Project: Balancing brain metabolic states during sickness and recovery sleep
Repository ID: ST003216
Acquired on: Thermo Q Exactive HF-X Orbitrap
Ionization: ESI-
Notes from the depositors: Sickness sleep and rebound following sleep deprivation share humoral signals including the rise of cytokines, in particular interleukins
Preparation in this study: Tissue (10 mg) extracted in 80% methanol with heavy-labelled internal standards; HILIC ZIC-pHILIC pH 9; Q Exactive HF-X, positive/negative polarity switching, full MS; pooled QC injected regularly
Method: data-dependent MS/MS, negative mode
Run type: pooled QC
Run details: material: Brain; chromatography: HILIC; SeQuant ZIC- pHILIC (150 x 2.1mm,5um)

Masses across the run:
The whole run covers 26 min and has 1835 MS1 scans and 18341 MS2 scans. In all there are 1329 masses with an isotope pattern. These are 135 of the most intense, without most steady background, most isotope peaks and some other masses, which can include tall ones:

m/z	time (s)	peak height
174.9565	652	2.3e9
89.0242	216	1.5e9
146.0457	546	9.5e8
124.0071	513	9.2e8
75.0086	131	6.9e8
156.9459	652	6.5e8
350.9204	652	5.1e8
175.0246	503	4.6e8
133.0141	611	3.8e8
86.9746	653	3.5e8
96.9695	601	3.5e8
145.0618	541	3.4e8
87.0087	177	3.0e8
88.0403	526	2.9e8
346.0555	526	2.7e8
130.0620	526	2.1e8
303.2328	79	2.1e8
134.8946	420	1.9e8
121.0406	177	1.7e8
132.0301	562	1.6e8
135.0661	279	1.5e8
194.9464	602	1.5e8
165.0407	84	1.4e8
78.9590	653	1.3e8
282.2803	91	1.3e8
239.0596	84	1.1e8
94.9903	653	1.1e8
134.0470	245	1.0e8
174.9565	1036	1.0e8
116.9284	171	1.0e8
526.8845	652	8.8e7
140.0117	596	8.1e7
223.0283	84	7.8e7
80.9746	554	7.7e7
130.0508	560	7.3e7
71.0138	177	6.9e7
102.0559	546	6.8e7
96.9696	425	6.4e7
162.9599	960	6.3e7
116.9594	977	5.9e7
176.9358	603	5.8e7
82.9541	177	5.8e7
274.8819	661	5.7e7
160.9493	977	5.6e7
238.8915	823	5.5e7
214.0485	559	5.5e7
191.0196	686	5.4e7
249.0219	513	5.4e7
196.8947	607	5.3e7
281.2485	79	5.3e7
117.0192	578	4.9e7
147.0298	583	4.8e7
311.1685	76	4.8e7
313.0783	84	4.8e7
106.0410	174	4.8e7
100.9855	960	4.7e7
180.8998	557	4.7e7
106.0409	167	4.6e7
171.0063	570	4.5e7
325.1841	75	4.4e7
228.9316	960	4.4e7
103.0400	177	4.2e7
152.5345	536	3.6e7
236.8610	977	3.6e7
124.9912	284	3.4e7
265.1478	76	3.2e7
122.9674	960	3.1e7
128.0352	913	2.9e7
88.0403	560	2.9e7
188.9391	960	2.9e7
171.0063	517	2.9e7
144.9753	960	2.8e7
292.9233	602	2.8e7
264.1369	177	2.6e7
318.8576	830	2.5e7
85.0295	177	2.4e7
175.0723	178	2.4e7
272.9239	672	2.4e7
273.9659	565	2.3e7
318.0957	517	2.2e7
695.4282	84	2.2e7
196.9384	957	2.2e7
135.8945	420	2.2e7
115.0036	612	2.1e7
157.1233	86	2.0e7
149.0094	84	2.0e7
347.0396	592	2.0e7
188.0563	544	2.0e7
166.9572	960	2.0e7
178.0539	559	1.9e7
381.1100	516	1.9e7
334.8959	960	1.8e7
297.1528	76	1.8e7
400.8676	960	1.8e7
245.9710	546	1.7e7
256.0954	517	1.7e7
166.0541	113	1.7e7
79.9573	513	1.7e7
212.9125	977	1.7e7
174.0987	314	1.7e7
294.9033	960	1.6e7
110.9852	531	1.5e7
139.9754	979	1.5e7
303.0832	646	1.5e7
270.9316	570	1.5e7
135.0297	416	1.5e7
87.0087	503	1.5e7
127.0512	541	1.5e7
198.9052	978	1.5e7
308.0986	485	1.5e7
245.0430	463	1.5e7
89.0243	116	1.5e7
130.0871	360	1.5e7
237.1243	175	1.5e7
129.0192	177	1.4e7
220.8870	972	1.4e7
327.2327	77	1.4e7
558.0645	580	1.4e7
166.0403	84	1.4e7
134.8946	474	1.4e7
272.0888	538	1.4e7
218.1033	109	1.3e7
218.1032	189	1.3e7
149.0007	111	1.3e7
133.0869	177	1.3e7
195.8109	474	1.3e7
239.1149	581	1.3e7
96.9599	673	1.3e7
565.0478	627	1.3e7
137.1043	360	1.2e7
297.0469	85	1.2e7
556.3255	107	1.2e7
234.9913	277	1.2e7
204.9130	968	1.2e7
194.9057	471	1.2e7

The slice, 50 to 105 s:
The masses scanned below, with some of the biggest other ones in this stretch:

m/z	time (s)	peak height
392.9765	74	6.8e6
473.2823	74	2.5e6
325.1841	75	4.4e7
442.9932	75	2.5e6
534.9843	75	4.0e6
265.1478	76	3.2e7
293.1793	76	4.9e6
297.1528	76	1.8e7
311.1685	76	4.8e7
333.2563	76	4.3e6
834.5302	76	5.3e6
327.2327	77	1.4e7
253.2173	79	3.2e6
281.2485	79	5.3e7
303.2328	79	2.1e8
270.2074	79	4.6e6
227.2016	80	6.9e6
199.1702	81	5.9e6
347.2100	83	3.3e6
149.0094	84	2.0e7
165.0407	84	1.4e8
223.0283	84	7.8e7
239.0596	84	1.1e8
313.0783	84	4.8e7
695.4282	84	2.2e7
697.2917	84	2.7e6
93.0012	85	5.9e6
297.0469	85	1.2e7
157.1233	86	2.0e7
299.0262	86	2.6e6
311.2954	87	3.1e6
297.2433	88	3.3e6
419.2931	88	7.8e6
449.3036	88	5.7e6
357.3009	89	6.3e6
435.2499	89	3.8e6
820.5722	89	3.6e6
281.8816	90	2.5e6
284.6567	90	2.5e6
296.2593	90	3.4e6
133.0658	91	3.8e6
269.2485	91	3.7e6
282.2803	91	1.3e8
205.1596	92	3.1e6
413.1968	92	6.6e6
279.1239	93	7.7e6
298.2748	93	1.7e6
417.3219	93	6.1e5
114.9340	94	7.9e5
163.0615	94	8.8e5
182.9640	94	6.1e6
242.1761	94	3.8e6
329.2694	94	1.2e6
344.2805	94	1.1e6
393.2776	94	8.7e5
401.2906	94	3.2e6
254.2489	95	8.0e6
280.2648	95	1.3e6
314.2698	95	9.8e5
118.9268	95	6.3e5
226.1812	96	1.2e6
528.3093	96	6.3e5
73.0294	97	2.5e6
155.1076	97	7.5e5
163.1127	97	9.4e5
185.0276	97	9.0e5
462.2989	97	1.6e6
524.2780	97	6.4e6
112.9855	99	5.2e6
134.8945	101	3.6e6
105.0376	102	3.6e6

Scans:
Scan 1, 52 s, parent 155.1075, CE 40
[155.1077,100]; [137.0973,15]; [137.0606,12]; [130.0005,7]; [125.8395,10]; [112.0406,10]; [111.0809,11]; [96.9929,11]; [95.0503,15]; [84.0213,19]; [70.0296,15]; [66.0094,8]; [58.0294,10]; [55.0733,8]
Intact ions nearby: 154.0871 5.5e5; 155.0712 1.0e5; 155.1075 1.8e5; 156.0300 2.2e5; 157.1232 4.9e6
Ion formula C9H15O2-; adduct and structure open. This scan alone may not settle the call. The spectrum may be mixed.

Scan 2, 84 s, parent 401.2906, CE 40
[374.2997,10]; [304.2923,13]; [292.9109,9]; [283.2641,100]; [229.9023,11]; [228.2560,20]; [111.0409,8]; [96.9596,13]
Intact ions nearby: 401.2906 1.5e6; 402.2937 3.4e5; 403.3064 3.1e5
Ion formula C22H41O6-; adduct and structure open. Confidence 0.93.
Annotated peaks: 283.2641 = C18H35O2-

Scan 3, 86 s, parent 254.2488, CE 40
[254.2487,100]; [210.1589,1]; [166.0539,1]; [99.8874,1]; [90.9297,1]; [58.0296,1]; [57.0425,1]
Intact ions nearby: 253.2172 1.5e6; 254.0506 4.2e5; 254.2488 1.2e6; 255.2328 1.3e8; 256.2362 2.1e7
Ion formula probably C16H32NO-.

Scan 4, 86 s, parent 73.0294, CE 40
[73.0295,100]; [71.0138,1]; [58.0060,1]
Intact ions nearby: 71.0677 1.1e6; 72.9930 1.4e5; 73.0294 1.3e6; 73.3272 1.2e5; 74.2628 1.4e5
C3H5O2-; most likely C3H6O2 as [M-H]-. No structure assigned.

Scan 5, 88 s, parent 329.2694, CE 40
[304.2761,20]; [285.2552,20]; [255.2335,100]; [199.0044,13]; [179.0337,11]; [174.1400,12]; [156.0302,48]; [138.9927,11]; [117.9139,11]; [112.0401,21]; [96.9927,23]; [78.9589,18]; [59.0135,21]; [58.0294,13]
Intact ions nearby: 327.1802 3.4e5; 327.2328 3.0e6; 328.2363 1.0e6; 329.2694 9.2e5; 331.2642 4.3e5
Ion formula C19H37O4-; adduct and structure open.

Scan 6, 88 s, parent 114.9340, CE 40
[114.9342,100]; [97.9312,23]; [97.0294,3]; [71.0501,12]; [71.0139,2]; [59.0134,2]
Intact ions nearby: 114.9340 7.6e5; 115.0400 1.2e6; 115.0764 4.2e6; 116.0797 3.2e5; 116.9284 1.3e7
Not annotated. The spectrum may be mixed.

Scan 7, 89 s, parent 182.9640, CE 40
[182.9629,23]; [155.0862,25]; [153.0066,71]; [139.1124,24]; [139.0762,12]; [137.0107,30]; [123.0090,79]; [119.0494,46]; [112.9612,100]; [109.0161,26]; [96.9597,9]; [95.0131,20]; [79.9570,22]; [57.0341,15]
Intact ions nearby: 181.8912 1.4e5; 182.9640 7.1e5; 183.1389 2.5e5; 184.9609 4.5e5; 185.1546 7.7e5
Not annotated.

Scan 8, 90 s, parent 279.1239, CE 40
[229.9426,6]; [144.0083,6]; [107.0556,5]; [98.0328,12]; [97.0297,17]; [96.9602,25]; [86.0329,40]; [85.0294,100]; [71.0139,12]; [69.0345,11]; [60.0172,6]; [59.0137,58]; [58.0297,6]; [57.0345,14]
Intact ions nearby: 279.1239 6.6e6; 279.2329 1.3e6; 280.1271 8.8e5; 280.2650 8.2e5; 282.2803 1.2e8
Ion formula probably C15H19O5-. Another ion of the same compound would help confirm this. Confidence 0.59.
Annotated peaks: 97.0297 = C5H5O2- | 85.0294 = C4H5O2- | 71.0139 = C3H3O2- | 69.0345 = C4H5O- | 59.0137 = C2H3O2- | 57.0345 = C3H5O-

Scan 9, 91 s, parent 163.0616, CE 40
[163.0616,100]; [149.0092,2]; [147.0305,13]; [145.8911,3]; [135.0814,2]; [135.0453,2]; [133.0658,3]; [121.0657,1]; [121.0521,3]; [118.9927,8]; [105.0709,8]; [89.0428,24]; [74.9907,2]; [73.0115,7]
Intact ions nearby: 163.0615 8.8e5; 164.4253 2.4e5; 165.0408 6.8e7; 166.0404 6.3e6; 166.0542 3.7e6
Neutral losses: C2H2O to 121.0521. Low-mass fragments fit 121.0521 C5H5N4-.

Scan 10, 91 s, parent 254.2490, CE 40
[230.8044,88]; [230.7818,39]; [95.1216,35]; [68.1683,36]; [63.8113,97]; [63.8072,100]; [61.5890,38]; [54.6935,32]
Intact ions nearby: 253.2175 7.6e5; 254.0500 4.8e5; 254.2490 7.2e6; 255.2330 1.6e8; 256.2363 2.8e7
Ion formula probably C16H32NO-. This scan alone may not settle the call. Much of the strong signal is not assigned to this ion.

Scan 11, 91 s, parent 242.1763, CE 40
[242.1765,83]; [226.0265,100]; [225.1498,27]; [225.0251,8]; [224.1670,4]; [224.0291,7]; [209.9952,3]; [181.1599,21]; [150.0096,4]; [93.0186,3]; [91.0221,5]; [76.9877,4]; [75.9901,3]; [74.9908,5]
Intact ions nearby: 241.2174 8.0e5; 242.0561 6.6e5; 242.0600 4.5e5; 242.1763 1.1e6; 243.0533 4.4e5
Ion formula C13H24NO3-; adduct and structure open. This scan alone may not settle the call. The spectrum may be mixed.

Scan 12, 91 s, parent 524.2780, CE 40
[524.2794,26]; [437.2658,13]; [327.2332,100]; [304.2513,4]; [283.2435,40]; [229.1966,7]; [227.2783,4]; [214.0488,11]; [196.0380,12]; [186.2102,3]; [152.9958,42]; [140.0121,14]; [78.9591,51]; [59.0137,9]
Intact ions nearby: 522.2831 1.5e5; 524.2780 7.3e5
lysophosphatidylethanolamine; LPE 22:6; C27H44NO7P; [M-H]-.
Annotated peaks: 524.2794 = precursor | 327.2332 = C22H31O2- | 283.2435 = C21H31- | 229.1966 = C17H25- | 214.0488 = C5H13NO6P- | 196.0380 = C5H11NO5P- | 152.9958 = C3H6O5P- | 140.0121 = C2H7NO4P- | 78.9591 = O3P- | 59.0137 = C2H3O2-

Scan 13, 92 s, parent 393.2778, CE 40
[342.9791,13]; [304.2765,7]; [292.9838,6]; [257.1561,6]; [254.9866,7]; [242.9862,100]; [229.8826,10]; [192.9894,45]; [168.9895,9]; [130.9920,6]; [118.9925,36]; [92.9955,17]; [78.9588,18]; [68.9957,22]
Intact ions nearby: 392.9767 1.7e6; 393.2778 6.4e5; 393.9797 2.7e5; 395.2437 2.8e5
Ion formula probably C21H42ClO4-. Another ion of the same compound would help confirm this. The spectrum may be mixed.

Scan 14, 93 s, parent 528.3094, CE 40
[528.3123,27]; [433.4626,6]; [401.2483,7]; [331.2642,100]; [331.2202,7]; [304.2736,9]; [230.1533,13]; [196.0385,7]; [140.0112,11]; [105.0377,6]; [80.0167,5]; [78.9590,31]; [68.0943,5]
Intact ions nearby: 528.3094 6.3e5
Level 3: LPE 22:4 | C27H48NO7P | [M-H]-.
Annotated peaks: 528.3123 = precursor | 331.2642 = C22H35O2- | 196.0385 = C5H11NO5P- | 140.0112 = C2H7NO4P- | 78.9590 = O3P-

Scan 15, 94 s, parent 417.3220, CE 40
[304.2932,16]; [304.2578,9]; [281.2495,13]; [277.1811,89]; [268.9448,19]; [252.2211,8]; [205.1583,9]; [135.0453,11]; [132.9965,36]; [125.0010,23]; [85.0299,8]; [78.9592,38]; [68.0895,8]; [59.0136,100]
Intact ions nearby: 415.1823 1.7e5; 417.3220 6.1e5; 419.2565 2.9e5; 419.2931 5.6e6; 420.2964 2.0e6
Ion formula probably C23H45O6-. Another ion of the same compound would help confirm this. Much of the strong signal is not assigned to this ion.

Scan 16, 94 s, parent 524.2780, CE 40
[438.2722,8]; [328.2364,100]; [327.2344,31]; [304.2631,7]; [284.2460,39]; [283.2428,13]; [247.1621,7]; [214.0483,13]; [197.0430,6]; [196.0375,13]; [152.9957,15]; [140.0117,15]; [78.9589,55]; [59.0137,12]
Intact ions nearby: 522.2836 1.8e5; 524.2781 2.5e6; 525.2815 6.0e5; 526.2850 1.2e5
LPE 22:6, C27H44NO7P, [M-H]-; lysophosphatidylethanolamine by its class-specific fragments.
Annotated peaks: 283.2428 = C21H31- | 214.0483 = C5H13NO6P- | 196.0375 = C5H11NO5P- | 152.9957 = C3H6O5P- | 140.0117 = C2H7NO4P- | 78.9589 = O3P- | 59.0137 = C2H3O2-

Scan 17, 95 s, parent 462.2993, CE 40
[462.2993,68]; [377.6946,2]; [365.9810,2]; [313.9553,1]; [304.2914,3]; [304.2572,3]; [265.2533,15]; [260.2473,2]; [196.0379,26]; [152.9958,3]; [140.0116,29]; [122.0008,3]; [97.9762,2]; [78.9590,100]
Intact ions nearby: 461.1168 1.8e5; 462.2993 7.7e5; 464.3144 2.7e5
C23H45NO6P-; most likely C23H46NO6P as [M-H]-. No structure assigned. Confidence 0.99. Class: Glycerophospholipids.
Annotated peaks: 462.2993 = precursor | 265.2533 = C18H33O- | 196.0379 = C5H11NO5P- | 140.0116 = C2H7NO4P- | 78.9590 = O3P-

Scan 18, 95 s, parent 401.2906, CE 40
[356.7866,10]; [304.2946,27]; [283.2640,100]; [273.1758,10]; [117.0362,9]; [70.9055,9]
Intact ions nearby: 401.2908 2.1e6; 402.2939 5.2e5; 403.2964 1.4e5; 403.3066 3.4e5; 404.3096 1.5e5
Ion formula C22H41O6-; adduct and structure open. Confidence 0.97.
Annotated peaks: 283.2640 = C18H35O2-

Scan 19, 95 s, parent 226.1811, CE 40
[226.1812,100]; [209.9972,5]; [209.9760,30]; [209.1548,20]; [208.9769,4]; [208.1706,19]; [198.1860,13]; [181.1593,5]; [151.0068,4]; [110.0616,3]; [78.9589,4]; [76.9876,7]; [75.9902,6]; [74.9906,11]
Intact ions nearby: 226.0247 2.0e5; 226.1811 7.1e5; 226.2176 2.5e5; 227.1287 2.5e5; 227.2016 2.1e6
Ion formula probably C13H24NO2-. The spectrum may be mixed.

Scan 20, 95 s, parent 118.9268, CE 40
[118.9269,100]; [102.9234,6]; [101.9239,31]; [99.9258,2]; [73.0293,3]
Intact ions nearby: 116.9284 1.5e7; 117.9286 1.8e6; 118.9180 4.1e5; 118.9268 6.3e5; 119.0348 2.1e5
Reads as inorganic or metal-containing ion. Confidence 0.80. The spectrum may be mixed.

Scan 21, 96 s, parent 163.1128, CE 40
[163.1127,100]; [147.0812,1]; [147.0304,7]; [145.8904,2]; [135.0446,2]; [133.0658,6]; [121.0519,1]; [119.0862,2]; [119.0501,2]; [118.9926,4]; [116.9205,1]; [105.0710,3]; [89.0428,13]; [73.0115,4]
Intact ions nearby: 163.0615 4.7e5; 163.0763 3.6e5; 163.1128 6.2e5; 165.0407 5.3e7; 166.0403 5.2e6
C11H15O-; most likely C11H16O as [M-H]-. No structure assigned. The spectrum may be mixed.

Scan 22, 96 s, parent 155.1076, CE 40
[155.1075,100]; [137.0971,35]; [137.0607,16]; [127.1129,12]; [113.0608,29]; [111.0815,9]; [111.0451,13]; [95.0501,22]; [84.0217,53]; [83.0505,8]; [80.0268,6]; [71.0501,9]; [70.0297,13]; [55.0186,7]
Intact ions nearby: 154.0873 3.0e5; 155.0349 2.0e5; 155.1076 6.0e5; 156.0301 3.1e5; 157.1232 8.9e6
Ion formula C9H15O2-; adduct and structure open. Confidence 1.00.
Annotated peaks: 155.1075 = precursor | 137.0971 = C9H13O- loss of H2O | 127.1129 = C8H15O- loss of CO | 113.0608 = C6H9O2- loss of C3H6 | 111.0815 = C7H11O- loss of C2H4O | 111.0451 = C6H7O2- loss of C3H8 | 95.0501 = C6H7O- loss of C3H8O | 83.0505 = C5H7O- loss of C4H8O | 80.0268 = C5H4O-• | 71.0501 = C4H7O- loss of C5H8O | 55.0186 = C3H3O-

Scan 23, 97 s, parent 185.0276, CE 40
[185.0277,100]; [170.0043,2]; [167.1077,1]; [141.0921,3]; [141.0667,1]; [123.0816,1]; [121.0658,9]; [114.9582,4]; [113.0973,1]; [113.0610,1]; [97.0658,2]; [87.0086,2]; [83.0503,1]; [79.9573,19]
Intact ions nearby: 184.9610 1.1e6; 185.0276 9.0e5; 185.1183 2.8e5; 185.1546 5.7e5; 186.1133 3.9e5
Ion formula C8H9O3S-; adduct and structure open. Confidence 0.91. Class: Benzene and substituted derivatives.
Annotated peaks: 185.0277 = precursor | 170.0043 = C7H6O3S-• | 121.0658 = C8H9O- loss of O2S | 97.0658 = C6H9O- loss of C2O2S | 87.0086 = C3H3O3- loss of C5H6S | 83.0503 = C5H7O-

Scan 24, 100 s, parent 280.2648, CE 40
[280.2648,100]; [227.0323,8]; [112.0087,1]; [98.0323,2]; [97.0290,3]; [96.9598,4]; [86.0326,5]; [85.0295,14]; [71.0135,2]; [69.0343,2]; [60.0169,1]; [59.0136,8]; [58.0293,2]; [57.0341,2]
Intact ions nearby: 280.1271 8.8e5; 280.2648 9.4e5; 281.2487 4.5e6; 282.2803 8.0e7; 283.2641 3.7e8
Ion formula probably C18H34NO-. May be an in-source fragment.

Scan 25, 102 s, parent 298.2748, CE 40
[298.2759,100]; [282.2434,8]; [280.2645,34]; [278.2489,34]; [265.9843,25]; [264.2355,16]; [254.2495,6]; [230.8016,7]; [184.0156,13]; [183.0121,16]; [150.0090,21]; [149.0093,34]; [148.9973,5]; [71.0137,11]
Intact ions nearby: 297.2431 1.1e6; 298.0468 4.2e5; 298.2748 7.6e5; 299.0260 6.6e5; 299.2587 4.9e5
C18H36NO2-; most likely C18H37NO2 as [M-H]-. No structure assigned. The spectrum may be mixed.

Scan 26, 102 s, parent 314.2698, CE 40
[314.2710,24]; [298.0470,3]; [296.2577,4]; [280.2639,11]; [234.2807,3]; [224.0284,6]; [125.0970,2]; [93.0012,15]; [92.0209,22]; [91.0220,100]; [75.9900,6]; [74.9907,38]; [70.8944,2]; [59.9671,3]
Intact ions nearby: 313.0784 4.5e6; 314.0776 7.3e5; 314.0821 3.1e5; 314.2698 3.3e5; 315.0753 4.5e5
Ion formula probably C18H36NO3-. This scan alone may not settle the call. Much of the strong signal is not assigned to this ion. The spectrum may be mixed.

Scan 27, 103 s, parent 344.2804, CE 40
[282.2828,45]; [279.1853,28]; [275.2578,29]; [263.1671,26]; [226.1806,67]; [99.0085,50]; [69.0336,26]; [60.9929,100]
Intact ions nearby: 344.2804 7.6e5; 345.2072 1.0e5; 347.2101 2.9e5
Appears at about the same time as scan 25, and together they fit one molecule, C18H37NO2, as [M-H]- there and [M+HCOO]- here. That would make the ion C19H38NO4-.
Annotated peaks: 226.1806 = C13H24NO2- | 99.0085 = C4H3O3- | 69.0336 = C4H5O- | 60.9929 = CHO3-

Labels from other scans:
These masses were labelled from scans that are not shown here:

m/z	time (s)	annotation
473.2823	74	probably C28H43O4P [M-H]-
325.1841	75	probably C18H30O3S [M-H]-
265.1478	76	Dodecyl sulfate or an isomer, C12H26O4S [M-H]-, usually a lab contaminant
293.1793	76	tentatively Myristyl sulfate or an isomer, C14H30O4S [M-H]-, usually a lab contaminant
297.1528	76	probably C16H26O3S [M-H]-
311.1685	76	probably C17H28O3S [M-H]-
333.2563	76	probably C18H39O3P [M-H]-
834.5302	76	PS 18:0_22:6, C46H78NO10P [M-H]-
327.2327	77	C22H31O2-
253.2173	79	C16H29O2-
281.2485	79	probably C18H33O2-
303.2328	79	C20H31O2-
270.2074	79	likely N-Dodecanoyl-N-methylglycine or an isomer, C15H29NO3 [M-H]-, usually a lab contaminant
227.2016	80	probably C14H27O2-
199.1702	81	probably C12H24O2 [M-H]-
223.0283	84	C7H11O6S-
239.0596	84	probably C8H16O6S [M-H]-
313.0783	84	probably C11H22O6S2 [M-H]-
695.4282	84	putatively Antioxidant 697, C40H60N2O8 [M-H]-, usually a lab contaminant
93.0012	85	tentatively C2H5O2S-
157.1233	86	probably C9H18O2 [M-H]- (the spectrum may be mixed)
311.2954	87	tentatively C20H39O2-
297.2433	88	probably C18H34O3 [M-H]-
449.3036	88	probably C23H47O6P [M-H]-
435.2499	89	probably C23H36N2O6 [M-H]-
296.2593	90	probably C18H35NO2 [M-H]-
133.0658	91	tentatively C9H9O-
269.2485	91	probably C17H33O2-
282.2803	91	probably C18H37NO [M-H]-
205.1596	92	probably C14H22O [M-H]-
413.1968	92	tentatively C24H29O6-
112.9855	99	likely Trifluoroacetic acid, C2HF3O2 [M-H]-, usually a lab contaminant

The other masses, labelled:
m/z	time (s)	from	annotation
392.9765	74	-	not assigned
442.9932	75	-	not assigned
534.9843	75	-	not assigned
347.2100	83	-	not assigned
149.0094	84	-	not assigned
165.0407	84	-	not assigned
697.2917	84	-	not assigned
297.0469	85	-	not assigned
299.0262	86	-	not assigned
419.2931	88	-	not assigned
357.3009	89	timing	probably [M-H]- of the molecule that gives 417.3219 (tentatively C21H42O4)
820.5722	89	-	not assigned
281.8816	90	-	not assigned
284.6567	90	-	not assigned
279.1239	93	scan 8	tentatively C15H19O5-
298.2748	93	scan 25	probably C18H37NO2 [M-H]- (the spectrum may be mixed)
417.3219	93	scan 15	tentatively C23H45O6- (the spectrum may be mixed), which with 357.3009 and 393.2776 fits [M+CH3COO]- of C21H42O4
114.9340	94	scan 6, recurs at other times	not assigned (perhaps background, or a peak's tail)
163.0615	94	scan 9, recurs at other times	not assigned (perhaps background, or a peak's tail)
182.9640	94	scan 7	not assigned
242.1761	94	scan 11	probably C13H24NO3- (the spectrum may be mixed)
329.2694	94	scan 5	probably C19H37O4-
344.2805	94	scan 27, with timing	probably [M+HCOO]- of the molecule that gives 298.2748 (C18H37NO2)
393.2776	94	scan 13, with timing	probably [M+Cl]- of the molecule that gives 417.3219 (tentatively C21H42O4)
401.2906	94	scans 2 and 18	C22H41O6-
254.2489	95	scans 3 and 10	tentatively C16H32NO-
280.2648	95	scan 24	tentatively C18H34NO-
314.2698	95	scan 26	tentatively C18H36NO3- (the spectrum may be mixed)
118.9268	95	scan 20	probably an inorganic or metal-containing ion
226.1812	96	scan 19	tentatively C13H24NO2- (the spectrum may be mixed)
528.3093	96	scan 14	LPE 22:4, C27H48NO7P [M-H]-
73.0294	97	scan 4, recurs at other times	probably C3H6O2 [M-H]- (perhaps background, or a peak's tail)
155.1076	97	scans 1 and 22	probably C9H15O2- (the spectrum may be mixed)
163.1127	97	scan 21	probably C11H16O [M-H]- (the spectrum may be mixed)
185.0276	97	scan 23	C8H9O3S-
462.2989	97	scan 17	probably C23H46NO6P [M-H]-
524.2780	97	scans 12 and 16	LPE 22:6, C27H44NO7P [M-H]-
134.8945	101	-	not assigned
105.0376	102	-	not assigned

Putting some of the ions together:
- At 93 s, 2 masses probably come from one molecule, C18H37NO2: 298.2748 [M-H]- and 344.2805 [M+HCOO]-.
- At 93 s, 3 masses probably come from one molecule, C21H42O4: 417.3219 [M+CH3COO]-, 357.3009 [M-H]- and 393.2776 [M+Cl]-.